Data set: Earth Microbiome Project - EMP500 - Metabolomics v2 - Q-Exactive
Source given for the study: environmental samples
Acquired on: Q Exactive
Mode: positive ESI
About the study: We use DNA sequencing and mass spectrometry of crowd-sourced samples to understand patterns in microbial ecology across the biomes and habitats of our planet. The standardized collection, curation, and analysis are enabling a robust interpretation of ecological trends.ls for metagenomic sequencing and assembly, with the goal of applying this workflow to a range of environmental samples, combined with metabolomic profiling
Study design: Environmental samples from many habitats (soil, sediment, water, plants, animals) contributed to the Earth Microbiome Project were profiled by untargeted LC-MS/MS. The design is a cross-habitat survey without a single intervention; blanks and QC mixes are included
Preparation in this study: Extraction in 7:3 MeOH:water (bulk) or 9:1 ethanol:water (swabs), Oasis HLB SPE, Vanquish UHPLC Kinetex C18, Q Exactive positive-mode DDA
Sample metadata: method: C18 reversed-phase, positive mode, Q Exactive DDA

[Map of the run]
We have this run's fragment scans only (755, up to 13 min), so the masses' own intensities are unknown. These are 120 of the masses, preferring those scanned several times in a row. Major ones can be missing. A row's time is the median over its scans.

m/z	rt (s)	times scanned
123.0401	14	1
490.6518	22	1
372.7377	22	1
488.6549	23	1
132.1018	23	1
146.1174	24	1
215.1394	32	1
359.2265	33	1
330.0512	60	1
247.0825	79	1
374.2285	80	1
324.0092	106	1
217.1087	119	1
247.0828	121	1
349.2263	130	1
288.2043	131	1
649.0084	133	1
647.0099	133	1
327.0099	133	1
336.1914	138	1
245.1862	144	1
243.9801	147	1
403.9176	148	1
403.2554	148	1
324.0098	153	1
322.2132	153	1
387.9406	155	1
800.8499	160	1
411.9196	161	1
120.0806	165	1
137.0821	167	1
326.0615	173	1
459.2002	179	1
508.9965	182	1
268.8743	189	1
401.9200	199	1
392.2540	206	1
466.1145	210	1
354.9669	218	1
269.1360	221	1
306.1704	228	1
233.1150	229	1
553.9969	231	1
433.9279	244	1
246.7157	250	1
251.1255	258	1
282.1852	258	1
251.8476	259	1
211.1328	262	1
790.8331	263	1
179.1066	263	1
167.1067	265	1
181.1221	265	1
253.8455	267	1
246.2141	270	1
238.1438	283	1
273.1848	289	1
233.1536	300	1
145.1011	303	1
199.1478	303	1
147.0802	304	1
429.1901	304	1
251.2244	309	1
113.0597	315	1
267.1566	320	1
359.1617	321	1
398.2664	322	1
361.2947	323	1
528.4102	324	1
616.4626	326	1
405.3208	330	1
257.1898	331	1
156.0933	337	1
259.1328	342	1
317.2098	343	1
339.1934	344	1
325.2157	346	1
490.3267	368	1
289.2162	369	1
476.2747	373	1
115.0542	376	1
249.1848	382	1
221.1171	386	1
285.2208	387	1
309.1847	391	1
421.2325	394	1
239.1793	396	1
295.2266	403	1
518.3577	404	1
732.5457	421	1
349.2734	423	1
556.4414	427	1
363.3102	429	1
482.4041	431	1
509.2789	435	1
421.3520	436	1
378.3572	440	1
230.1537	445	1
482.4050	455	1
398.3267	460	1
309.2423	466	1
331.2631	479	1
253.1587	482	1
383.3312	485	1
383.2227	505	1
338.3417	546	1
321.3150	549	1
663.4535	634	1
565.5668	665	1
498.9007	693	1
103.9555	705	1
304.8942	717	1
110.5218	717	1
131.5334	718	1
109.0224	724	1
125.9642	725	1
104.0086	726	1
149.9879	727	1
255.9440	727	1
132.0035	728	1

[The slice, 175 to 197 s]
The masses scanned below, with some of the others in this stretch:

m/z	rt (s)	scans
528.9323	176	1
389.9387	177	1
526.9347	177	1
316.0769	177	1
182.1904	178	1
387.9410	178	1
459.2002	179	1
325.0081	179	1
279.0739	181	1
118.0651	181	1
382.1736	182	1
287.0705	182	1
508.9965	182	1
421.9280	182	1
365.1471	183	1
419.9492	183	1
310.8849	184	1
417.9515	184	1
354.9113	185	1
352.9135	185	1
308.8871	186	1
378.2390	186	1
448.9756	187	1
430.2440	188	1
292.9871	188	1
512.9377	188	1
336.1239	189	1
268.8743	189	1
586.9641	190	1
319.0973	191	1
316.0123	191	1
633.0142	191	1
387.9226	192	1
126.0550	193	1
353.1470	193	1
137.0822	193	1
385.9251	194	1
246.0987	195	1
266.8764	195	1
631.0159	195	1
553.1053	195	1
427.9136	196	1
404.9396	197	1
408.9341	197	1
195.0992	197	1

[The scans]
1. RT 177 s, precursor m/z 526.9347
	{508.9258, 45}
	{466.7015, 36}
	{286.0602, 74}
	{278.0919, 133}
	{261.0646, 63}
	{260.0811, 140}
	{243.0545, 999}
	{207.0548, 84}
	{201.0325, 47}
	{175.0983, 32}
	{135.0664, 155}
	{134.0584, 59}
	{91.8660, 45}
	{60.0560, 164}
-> Likely formula C13H16Br2N6O5S ([M+H]+, ion C13H17Br2N6O5S+). Likely class: Carboxylic acids and derivatives.
Possible structures for C13H16Br2N6O5S [M+H]+ (probability):
- tauroacidin A, NC1=NC(=CC(O)CNC(=O)c2cc(Br)c(Br)[nH]2)C(NCCS(=O)(=O)O)=N1: 27%
- N=C1N=C(NCCS(=O)(=O)O)C(O)(C=CCNC(=O)c2cc(Br)c(Br)[nH]2)N1: 15%
- none of these: 58%
Peak assignments:
- m/z 286.0602 C9H12N5O4S+
- m/z 278.0919 C8H16N5O4S+
- m/z 261.0646 C8H13N4O4S+
- m/z 260.0811 C8H14N5O3S+
- m/z 243.0545 C8H11N4O3S+
- m/z 201.0325 C7H9N2O3S+
- m/z 135.0664 C6H7N4+

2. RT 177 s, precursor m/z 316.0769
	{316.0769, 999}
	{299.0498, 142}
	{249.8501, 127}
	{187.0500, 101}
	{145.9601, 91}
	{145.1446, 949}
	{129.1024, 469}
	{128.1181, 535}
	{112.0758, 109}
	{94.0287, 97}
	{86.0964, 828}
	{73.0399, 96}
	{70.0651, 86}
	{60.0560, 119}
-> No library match. No formula scored well. Precursor loses NH3 to 299.0498. Fragments with one fitting formula: 112.0758 C6H10NO+, 94.0287 C5H4NO+, 86.0964 C5H12N+, 73.0399 C2H5N2O+, 70.0651 C4H8N+. Possible markers: 86.0964 (leucine or isoleucine immonium).

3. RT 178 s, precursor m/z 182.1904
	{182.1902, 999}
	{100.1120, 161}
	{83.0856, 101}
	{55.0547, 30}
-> Ion formula C12H24N+; adduct and structure open.
Peak assignments:
- m/z 182.1902 C12H24N+ (precursor)
- m/z 100.1120 C6H14N+ loss of C6H10
- m/z 83.0856 C6H11+ loss of C6H13N
- m/z 55.0547 C4H7+

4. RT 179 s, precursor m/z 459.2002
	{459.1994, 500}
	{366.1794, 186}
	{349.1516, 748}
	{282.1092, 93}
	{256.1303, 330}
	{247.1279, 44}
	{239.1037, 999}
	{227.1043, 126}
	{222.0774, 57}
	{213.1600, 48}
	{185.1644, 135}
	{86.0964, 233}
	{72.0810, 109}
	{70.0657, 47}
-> Likely formula C22H22N10O2 ([M+H]+, ion C22H23N10O2+). Likely class: Benzimidazoles.
Possible structures for C22H22N10O2 [M+H]+ (probability):
- Nc1nc2c3c(c4nc(N)[nH]c4c2[nH]1)C(CNC(=O)c1ccc[nH]1)C3CNC(=O)c1ccc[nH]1: 39%
- Nc1nc2c(=CCNC(=O)c3ccc[nH]3)c(=CCNC(=O)c3ccc[nH]3)c3nc(N)[nH]c3c2[nH]1: 15%
- none of these: 46%
Peak assignments:
- m/z 459.1994 C22H23N10O2+ (precursor)
- m/z 366.1794 C17H20N9O+ loss of C5H3NO
- m/z 349.1516 C17H17N8O+
- m/z 282.1092 C13H12N7O+
- m/z 256.1303 C12H14N7+
- m/z 239.1037 C12H11N6+
- m/z 227.1043 C11H11N6+
- m/z 222.0774 C12H8N5+
- m/z 86.0964 C5H12N+
- m/z 72.0810 C4H10N+
- m/z 70.0657 C4H8N+

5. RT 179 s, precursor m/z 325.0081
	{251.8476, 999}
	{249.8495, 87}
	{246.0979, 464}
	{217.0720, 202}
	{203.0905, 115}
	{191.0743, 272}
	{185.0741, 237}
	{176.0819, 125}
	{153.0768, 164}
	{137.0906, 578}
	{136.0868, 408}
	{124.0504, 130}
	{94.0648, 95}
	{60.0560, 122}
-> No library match. No formula scored well. Fragments with one fitting formula: 124.0504 C5H6N3O+, 94.0648 C6H8N+.

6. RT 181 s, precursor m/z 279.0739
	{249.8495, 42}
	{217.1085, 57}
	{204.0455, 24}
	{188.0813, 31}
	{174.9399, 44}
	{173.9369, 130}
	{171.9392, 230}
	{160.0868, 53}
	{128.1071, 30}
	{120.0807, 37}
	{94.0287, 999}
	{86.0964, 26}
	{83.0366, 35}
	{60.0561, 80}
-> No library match. No formula scored well. Fragments with one fitting formula: 160.0868 C9H10N3+, 94.0287 C5H4NO+.

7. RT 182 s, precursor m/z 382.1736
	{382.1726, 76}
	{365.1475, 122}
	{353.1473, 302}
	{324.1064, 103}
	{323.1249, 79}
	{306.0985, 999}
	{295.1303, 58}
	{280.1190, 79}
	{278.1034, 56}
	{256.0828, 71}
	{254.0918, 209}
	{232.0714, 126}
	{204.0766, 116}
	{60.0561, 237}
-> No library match. No formula scored well. Precursor loses NH3 to 365.1475.

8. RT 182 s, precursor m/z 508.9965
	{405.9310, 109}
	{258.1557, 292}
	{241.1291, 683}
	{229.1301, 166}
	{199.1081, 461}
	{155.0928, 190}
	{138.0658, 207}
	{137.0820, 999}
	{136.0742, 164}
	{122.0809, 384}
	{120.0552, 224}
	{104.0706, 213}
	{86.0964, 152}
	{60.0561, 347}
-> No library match. No formula scored well. Fragments with one fitting formula: 155.0928 C6H11N4O+, 138.0658 C6H8N3O+, 137.0820 C6H9N4+, 122.0809 C4H12NO3+, 120.0552 C6H6N3+, 104.0706 C4H10NO2+, 86.0964 C5H12N+. Possible markers: 86.0964 (leucine or isoleucine immonium).

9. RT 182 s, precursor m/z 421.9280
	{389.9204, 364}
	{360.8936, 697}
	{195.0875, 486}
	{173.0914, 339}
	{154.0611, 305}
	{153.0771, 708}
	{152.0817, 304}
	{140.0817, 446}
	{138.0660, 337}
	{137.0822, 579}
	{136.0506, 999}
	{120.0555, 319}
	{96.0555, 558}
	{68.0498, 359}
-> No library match. No formula scored well. Fragments with one fitting formula: 154.0611 C6H8N3O2+, 153.0771 C6H9N4O+, 152.0817 C7H10N3O+, 140.0817 C6H10N3O+, 138.0660 C6H8N3O+, 137.0822 C6H9N4+, 120.0555 C6H6N3+, 96.0555 C4H6N3+, 68.0498 C4H6N+.

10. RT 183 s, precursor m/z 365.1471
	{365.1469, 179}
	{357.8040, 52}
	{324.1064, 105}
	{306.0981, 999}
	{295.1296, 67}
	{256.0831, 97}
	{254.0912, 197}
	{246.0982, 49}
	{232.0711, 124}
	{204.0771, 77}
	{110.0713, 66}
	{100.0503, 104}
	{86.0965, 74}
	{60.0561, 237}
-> Likely formula C17H16N8O2 ([M+H]+, ion C17H17N8O2+). A better scan would help confirm this.
Peak assignments:
- m/z 365.1469 C17H17N8O2+ (precursor)
- m/z 306.0981 C16H12N5O2+ loss of CH5N3
- m/z 295.1296 C15H15N6O+ loss of C2H2N2O
- m/z 256.0831 C12H10N5O2+
- m/z 254.0912 C12H10N6O+•
- m/z 246.0982 C11H12N5O2+
- m/z 232.0711 C9H8N6O2+•
- m/z 204.0771 C10H10N3O2+
- m/z 110.0713 C5H8N3+
- m/z 100.0503 C3H6N3O+

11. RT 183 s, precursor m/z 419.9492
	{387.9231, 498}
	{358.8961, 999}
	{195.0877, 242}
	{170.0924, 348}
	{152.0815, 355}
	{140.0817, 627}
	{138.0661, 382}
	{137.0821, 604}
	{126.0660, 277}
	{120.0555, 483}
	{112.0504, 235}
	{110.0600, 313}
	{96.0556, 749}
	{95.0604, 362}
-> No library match. No formula scored well. Precursor loses CH4O to 387.9231. Fragments with one fitting formula: 170.0924 C7H12N3O2+, 152.0815 C7H10N3O+, 140.0817 C6H10N3O+, 138.0661 C6H8N3O+, 137.0821 C6H9N4+, 126.0660 C5H8N3O+, 120.0555 C6H6N3+, 112.0504 C4H6N3O+, 110.0600 C6H8NO+, 96.0556 C4H6N3+, 95.0604 C5H7N2+.

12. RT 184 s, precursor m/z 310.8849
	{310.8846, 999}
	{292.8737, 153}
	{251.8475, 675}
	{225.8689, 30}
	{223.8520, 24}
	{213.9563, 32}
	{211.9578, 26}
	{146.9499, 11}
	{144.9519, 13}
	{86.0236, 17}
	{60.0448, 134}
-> Reads as inorganic or metal-containing ion.

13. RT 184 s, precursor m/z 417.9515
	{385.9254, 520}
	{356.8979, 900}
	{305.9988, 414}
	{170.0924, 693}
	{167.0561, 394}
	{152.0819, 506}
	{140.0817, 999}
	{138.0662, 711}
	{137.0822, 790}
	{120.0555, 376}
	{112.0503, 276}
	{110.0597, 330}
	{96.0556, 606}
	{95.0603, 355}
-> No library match. No formula scored well. Precursor loses CH4O to 385.9254. Fragments with one fitting formula: 170.0924 C7H12N3O2+, 167.0561 C6H7N4O2+, 152.0819 C7H10N3O+, 140.0817 C6H10N3O+, 138.0662 C6H8N3O+, 137.0822 C6H9N4+, 120.0555 C6H6N3+, 112.0503 C4H6N3O+, 110.0597 C6H8NO+, 96.0556 C4H6N3+, 95.0603 C5H7N2+.

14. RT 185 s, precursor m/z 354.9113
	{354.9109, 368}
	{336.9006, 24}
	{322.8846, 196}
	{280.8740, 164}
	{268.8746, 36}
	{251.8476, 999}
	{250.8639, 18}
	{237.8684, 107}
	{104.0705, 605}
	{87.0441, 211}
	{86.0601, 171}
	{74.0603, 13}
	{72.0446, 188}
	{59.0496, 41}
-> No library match. No formula scored well. Precursor loses CH4O to 322.8846. Fragments with one fitting formula: 104.0705 C4H10NO2+, 87.0441 C4H7O2+, 86.0601 C4H8NO+, 72.0446 C3H6NO+.

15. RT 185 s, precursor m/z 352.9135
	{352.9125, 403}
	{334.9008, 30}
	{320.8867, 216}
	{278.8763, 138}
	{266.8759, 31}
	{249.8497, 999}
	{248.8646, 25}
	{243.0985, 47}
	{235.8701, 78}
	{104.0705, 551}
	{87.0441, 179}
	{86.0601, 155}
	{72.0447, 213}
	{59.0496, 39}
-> Likely formula C9H10Br2N2O3 ([M+H]+, ion C9H11Br2N2O3+). Likely class: Carboxylic acids and derivatives.
Possible structures for C9H10Br2N2O3 [M+H]+ (probability):
- COC(=O)CCNC(=O)c1[nH]cc(Br)c1Br: 28%
- COC(=O)CCNC(=O)c1cc(Br)c(Br)[nH]1: 15%
- none of these: 57%
Peak assignments:
- m/z 352.9125 C9H11Br2N2O3+ (precursor)
- m/z 320.8867 C8H7Br2N2O2+ loss of CH4O
- m/z 278.8763 C6H5Br2N2O+ loss of C3H6O2
- m/z 249.8497 C5H2Br2NO+
- m/z 235.8701 C5H4Br2N+
- m/z 104.0705 C4H10NO2+
- m/z 87.0441 C4H7O2+
- m/z 86.0601 C4H8NO+
- m/z 72.0447 C3H6NO+

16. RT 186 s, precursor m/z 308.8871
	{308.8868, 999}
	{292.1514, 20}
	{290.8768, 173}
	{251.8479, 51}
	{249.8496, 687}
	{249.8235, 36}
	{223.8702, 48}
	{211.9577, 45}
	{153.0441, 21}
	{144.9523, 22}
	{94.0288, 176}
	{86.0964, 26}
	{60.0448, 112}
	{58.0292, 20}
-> Likely formula C7H6Br2N2O2 ([M+H]+, ion C7H7Br2N2O2+). Likely class: Carboxylic acids and derivatives.
Possible structures for C7H6Br2N2O2 [M+H]+ (probability):
- O=C1NCC(O)n2c1cc(Br)c2Br: 28%
- O=C1NC(O)Cn2c1cc(Br)c2Br (in silico): 3%
- none of these: 69%
Peak assignments:
- m/z 308.8868 C7H7Br2N2O2+ (precursor)
- m/z 290.8768 C7H5Br2N2O+ loss of H2O
- m/z 249.8496 C5H2Br2NO+ loss of C2H5NO
- m/z 223.8702 C4H4Br2N+ loss of C3H3NO2
- m/z 94.0288 C5H4NO+
- m/z 60.0448 C2H6NO+

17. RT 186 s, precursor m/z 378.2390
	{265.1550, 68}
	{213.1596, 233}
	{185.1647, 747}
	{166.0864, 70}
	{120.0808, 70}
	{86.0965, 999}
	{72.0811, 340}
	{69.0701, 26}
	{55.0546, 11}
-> Likely formula C20H31N3O4 ([M+H]+, ion C20H32N3O4+). Likely class: Polypeptides.
Possible structures for C20H31N3O4 [M+H]+ (probability):
- Ile-Val-Phe, CCC(C)C(N)C(=O)NC(C(=O)NC(Cc1ccccc1)C(=O)O)C(C)C: 44%
- Leu-Val-Phe, CC(C)CC(N)C(=O)NC(C(=O)NC(Cc1ccccc1)C(=O)O)C(C)C: 4%
- Val-Ile-Phe, CCC(C)C(NC(=O)C(N)C(C)C)C(=O)NC(Cc1ccccc1)C(=O)O: 3%
- none of these: 49%
Peak assignments:
- m/z 265.1550 C14H21N2O3+
- m/z 213.1596 C11H21N2O2+
- m/z 185.1647 C10H21N2O+
- m/z 166.0864 C9H12NO2+
- m/z 120.0808 C8H10N+
- m/z 86.0965 C5H12N+
- m/z 72.0811 C4H10N+

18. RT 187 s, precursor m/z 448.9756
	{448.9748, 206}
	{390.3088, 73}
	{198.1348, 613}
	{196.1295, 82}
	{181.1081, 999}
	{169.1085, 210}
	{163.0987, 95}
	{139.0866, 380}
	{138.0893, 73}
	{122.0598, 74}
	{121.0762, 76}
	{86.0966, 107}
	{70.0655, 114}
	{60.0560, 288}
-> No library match. No formula scored well. Fragments with one fitting formula: 169.1085 C7H13N4O+, 139.0866 C7H11N2O+, 122.0598 C7H8NO+, 121.0762 C7H9N2+, 86.0966 C5H12N+, 70.0655 C4H8N+.

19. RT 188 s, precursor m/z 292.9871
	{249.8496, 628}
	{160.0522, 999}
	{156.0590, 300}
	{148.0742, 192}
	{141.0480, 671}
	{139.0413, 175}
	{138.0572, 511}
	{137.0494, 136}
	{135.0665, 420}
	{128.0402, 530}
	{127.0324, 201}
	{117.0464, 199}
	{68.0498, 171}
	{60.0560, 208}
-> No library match. No formula scored well. Fragments with one fitting formula: 68.0498 C4H6N+.

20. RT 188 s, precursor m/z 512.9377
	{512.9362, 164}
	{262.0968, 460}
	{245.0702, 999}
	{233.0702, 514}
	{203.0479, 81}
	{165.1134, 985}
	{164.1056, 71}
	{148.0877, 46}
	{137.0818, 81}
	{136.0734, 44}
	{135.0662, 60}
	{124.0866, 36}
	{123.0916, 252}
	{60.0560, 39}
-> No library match. No formula scored well. Fragments with one fitting formula: 165.1134 C8H13N4+, 137.0818 C6H9N4+, 135.0662 C6H7N4+, 123.0916 C7H11N2+.

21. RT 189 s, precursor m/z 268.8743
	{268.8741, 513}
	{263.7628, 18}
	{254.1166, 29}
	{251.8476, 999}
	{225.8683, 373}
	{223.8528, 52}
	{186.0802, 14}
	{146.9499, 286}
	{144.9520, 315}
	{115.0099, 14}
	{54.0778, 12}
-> Reads as inorganic or metal-containing ion.

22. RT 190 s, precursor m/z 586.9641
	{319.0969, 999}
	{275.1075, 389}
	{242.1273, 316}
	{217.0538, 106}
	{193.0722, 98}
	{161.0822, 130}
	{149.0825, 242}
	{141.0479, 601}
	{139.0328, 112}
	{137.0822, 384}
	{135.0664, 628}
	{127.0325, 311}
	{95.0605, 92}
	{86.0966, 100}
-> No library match. No formula scored well. Fragments with one fitting formula: 161.0822 C8H9N4+, 149.0825 C7H9N4+, 137.0822 C6H9N4+, 135.0664 C6H7N4+, 95.0605 C5H7N2+, 86.0966 C5H12N+.

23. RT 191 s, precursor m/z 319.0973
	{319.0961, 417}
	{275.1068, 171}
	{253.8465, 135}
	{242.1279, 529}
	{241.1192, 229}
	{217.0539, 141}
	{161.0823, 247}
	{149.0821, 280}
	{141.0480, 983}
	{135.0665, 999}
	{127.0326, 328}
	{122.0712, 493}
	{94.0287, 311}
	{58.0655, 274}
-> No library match. No formula scored well. Precursor loses CO2 to 275.1068. Fragments with one fitting formula: 161.0823 C8H9N4+, 149.0821 C7H9N4+, 135.0665 C6H7N4+, 122.0712 C6H8N3+, 94.0287 C5H4NO+, 58.0655 C3H8N+.

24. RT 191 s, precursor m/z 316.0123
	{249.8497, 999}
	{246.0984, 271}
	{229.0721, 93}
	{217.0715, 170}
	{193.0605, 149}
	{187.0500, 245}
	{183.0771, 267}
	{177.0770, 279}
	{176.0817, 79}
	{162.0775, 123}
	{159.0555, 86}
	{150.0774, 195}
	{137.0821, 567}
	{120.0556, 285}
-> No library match. No formula scored well.

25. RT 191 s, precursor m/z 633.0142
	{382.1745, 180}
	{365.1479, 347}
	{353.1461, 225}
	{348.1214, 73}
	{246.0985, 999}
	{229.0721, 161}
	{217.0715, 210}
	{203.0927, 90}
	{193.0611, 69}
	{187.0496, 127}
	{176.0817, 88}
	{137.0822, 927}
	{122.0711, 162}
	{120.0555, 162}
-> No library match. No formula scored well. Fragments with one fitting formula: 137.0822 C6H9N4+, 122.0711 C6H8N3+, 120.0555 C6H6N3+.

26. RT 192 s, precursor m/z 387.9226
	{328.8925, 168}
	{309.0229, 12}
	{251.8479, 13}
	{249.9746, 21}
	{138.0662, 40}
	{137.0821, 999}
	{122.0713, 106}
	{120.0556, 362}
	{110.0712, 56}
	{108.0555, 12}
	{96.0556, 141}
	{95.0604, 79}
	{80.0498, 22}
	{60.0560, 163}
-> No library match. No formula scored well. Fragments with one fitting formula: 137.0821 C6H9N4+, 122.0713 C6H8N3+, 120.0556 C6H6N3+, 110.0712 C5H8N3+, 96.0556 C4H6N3+, 95.0604 C5H7N2+.

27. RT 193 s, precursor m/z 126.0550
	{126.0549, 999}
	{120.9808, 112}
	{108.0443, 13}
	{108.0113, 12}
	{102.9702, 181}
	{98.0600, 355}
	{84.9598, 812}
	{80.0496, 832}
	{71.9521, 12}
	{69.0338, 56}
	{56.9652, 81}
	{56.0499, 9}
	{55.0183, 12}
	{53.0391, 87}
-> Likely formula C6H7NO2 ([M+H]+, ion C6H8NO2+).
Peak assignments:
- m/z 126.0549 C6H8NO2+ (precursor)
- m/z 98.0600 C5H8NO+ loss of CO
- m/z 80.0496 C5H6N+ loss of CH2O2
- m/z 69.0338 C4H5O+ loss of C2H3NO
- m/z 53.0391 C4H5+ loss of C2H3NO2

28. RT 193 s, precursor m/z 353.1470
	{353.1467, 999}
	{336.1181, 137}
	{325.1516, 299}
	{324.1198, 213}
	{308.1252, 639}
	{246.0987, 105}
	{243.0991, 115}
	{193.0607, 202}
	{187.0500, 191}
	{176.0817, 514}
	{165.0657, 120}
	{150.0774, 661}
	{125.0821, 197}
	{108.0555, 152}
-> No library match. Candidate ion formulas, none certain: C16H17N8O2+ 0.46. Precursor loses CO to 325.1516, CH3NO to 308.1252. Fragments with one fitting formula: 150.0774 C6H8N5+, 125.0821 C5H9N4+, 108.0555 C5H6N3+.

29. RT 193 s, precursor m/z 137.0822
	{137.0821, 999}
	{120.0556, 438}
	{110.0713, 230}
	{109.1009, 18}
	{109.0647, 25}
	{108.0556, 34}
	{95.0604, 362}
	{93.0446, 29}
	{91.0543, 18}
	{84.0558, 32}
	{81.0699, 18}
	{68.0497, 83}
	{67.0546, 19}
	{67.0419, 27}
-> Ion formula C6H9N4+; adduct and structure open.
Peak assignments:
- m/z 137.0821 C6H9N4+ (precursor)
- m/z 120.0556 C6H6N3+ loss of NH3
- m/z 110.0713 C5H8N3+ loss of HCN
- m/z 108.0556 C5H6N3+ loss of CH3N
- m/z 95.0604 C5H7N2+ loss of CH2N2
- m/z 93.0446 C5H5N2+ loss of CH4N2
- m/z 84.0558 C3H6N3+ loss of C3H3N
- m/z 68.0497 C4H6N+ loss of C2H3N3

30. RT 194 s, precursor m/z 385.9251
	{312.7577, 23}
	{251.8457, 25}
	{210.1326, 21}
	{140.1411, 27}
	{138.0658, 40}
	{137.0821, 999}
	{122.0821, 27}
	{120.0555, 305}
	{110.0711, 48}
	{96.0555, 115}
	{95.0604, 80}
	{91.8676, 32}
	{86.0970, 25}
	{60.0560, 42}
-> Likely formula C11H9Br2N5O ([M+H]+, ion C11H10Br2N5O+).
Peak assignments:
- m/z 137.0821 C6H9N4+
- m/z 120.0555 C6H6N3+
- m/z 110.0711 C5H8N3+
- m/z 96.0555 C4H6N3+
- m/z 95.0604 C5H7N2+

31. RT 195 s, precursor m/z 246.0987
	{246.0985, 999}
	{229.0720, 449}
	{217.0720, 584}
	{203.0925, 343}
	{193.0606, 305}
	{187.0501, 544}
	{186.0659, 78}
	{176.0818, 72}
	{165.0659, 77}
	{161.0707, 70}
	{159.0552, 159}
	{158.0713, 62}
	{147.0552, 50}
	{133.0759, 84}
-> Ion formula C11H12N5O2+; adduct and structure open.
Peak assignments:
- m/z 246.0985 C11H12N5O2+ (precursor)
- m/z 229.0720 C11H9N4O2+ loss of NH3
- m/z 217.0720 C10H9N4O2+ loss of CH3N
- m/z 203.0925 C10H11N4O+ loss of HNCO
- m/z 187.0501 C10H7N2O2+ loss of CH5N3
- m/z 186.0659 C10H8N3O+ loss of CH4N2O
- m/z 176.0818 C9H10N3O+ loss of C2H2N2O
- m/z 165.0659 C8H9N2O2+ loss of C3H3N3
- m/z 161.0707 C9H9N2O+ loss of C2H3N3O
- m/z 159.0552 C9H7N2O+ loss of C2H5N3O
- m/z 158.0713 C9H8N3+ loss of C2H4N2O2
- m/z 147.0552 C8H7N2O+ loss of C3H5N3O
- m/z 133.0759 C8H9N2+

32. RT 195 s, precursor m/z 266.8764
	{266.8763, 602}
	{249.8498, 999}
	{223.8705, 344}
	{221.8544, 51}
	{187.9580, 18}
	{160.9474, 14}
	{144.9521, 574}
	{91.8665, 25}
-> Likely formula C5H4Br2N2O ([M+H]+, ion C5H5Br2N2O+). Likely class: Carboxylic acids and derivatives.
Possible structures for C5H4Br2N2O [M+H]+ (probability):
- 4,5-dibromo-1h-pyrrole-2-carboxamide, NC(=O)c1cc(Br)c(Br)[nH]1: 36%
- dibromopyrrole-2-carboxamide, NC(=O)c1[nH]cc(Br)c1Br: 13%
- none of these: 51%
Peak assignments:
- m/z 266.8763 C5H5Br2N2O+ (precursor)
- m/z 249.8498 C5H2Br2NO+ loss of NH3
- m/z 223.8705 C4H4Br2N+ loss of HNCO
- m/z 221.8544 C4H2Br2N+ loss of CH3NO

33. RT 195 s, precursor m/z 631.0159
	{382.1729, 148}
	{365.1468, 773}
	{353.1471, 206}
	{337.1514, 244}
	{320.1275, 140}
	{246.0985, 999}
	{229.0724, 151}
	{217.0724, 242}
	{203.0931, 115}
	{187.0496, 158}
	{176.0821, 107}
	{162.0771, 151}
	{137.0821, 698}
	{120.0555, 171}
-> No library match. No formula scored well. Fragments with one fitting formula: 162.0771 C7H8N5+, 137.0821 C6H9N4+, 120.0555 C6H6N3+.

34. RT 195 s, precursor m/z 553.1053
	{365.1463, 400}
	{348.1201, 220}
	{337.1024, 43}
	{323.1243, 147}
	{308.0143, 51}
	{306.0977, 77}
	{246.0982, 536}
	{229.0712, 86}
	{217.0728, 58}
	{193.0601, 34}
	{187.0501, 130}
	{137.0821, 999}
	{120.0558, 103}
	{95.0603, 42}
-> Likely formula C22H21BrN10O3 ([M+H]+, ion C22H22BrN10O3+). Likely class: Pyrroloazepines.
Peak assignments:
- m/z 365.1463 C17H17N8O2+
- m/z 348.1201 C17H14N7O2+
- m/z 323.1243 C16H15N6O2+
- m/z 308.0143 C11H11BrN5O+
- m/z 306.0977 C16H12N5O2+
- m/z 246.0982 C11H12N5O2+
- m/z 229.0712 C11H9N4O2+
- m/z 217.0728 C10H9N4O2+
- m/z 187.0501 C10H7N2O2+
- m/z 137.0821 C6H9N4+
- m/z 120.0558 C6H6N3+
- m/z 95.0603 C5H7N2+

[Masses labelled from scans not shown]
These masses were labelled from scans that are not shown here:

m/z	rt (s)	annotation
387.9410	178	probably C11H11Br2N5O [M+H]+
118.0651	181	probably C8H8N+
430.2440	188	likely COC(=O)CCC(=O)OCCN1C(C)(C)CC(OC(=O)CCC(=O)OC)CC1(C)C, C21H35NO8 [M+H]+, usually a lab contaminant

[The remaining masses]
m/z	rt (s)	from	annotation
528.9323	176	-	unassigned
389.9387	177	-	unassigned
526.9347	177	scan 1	probably C13H16Br2N6O5S [M+H]+
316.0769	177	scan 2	unassigned
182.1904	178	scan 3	C12H24N+
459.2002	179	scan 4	probably C22H22N10O2 [M+H]+
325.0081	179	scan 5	unassigned
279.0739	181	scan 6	unassigned
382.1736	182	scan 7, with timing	probably [M+NH4]+ of the molecule that gives 365.1471 (C17H16N8O2)
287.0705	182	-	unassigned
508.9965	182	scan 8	unassigned
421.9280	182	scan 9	unassigned
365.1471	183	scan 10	probably C17H16N8O2 [M+H]+
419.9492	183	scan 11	unassigned
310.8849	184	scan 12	probably an inorganic or metal-containing ion
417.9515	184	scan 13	unassigned
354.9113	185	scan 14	unassigned
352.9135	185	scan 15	probably C9H10Br2N2O3 [M+H]+
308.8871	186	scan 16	probably C7H6Br2N2O2 [M+H]+
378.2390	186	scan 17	probably C20H31N3O4 [M+H]+
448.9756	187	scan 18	unassigned
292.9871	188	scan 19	unassigned
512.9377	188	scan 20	unassigned
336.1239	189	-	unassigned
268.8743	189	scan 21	probably an inorganic or metal-containing ion
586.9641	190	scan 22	unassigned
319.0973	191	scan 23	unassigned
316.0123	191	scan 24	unassigned
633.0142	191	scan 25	unassigned
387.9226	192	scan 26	unassigned
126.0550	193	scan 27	probably C6H7NO2 [M+H]+
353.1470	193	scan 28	unassigned
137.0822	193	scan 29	C6H9N4+
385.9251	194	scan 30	probably C11H9Br2N5O [M+H]+
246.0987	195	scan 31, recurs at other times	C11H12N5O2+ (perhaps background, or a peak's tail)
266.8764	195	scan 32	probably C5H4Br2N2O [M+H]+
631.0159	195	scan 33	unassigned
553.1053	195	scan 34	probably C22H21BrN10O3 [M+H]+
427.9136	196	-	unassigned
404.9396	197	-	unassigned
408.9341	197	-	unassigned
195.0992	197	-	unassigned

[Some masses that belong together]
- At 183 s, 2 masses probably come from one molecule, C17H16N8O2: 365.1471 [M+H]+ and 382.1736 [M+NH4]+.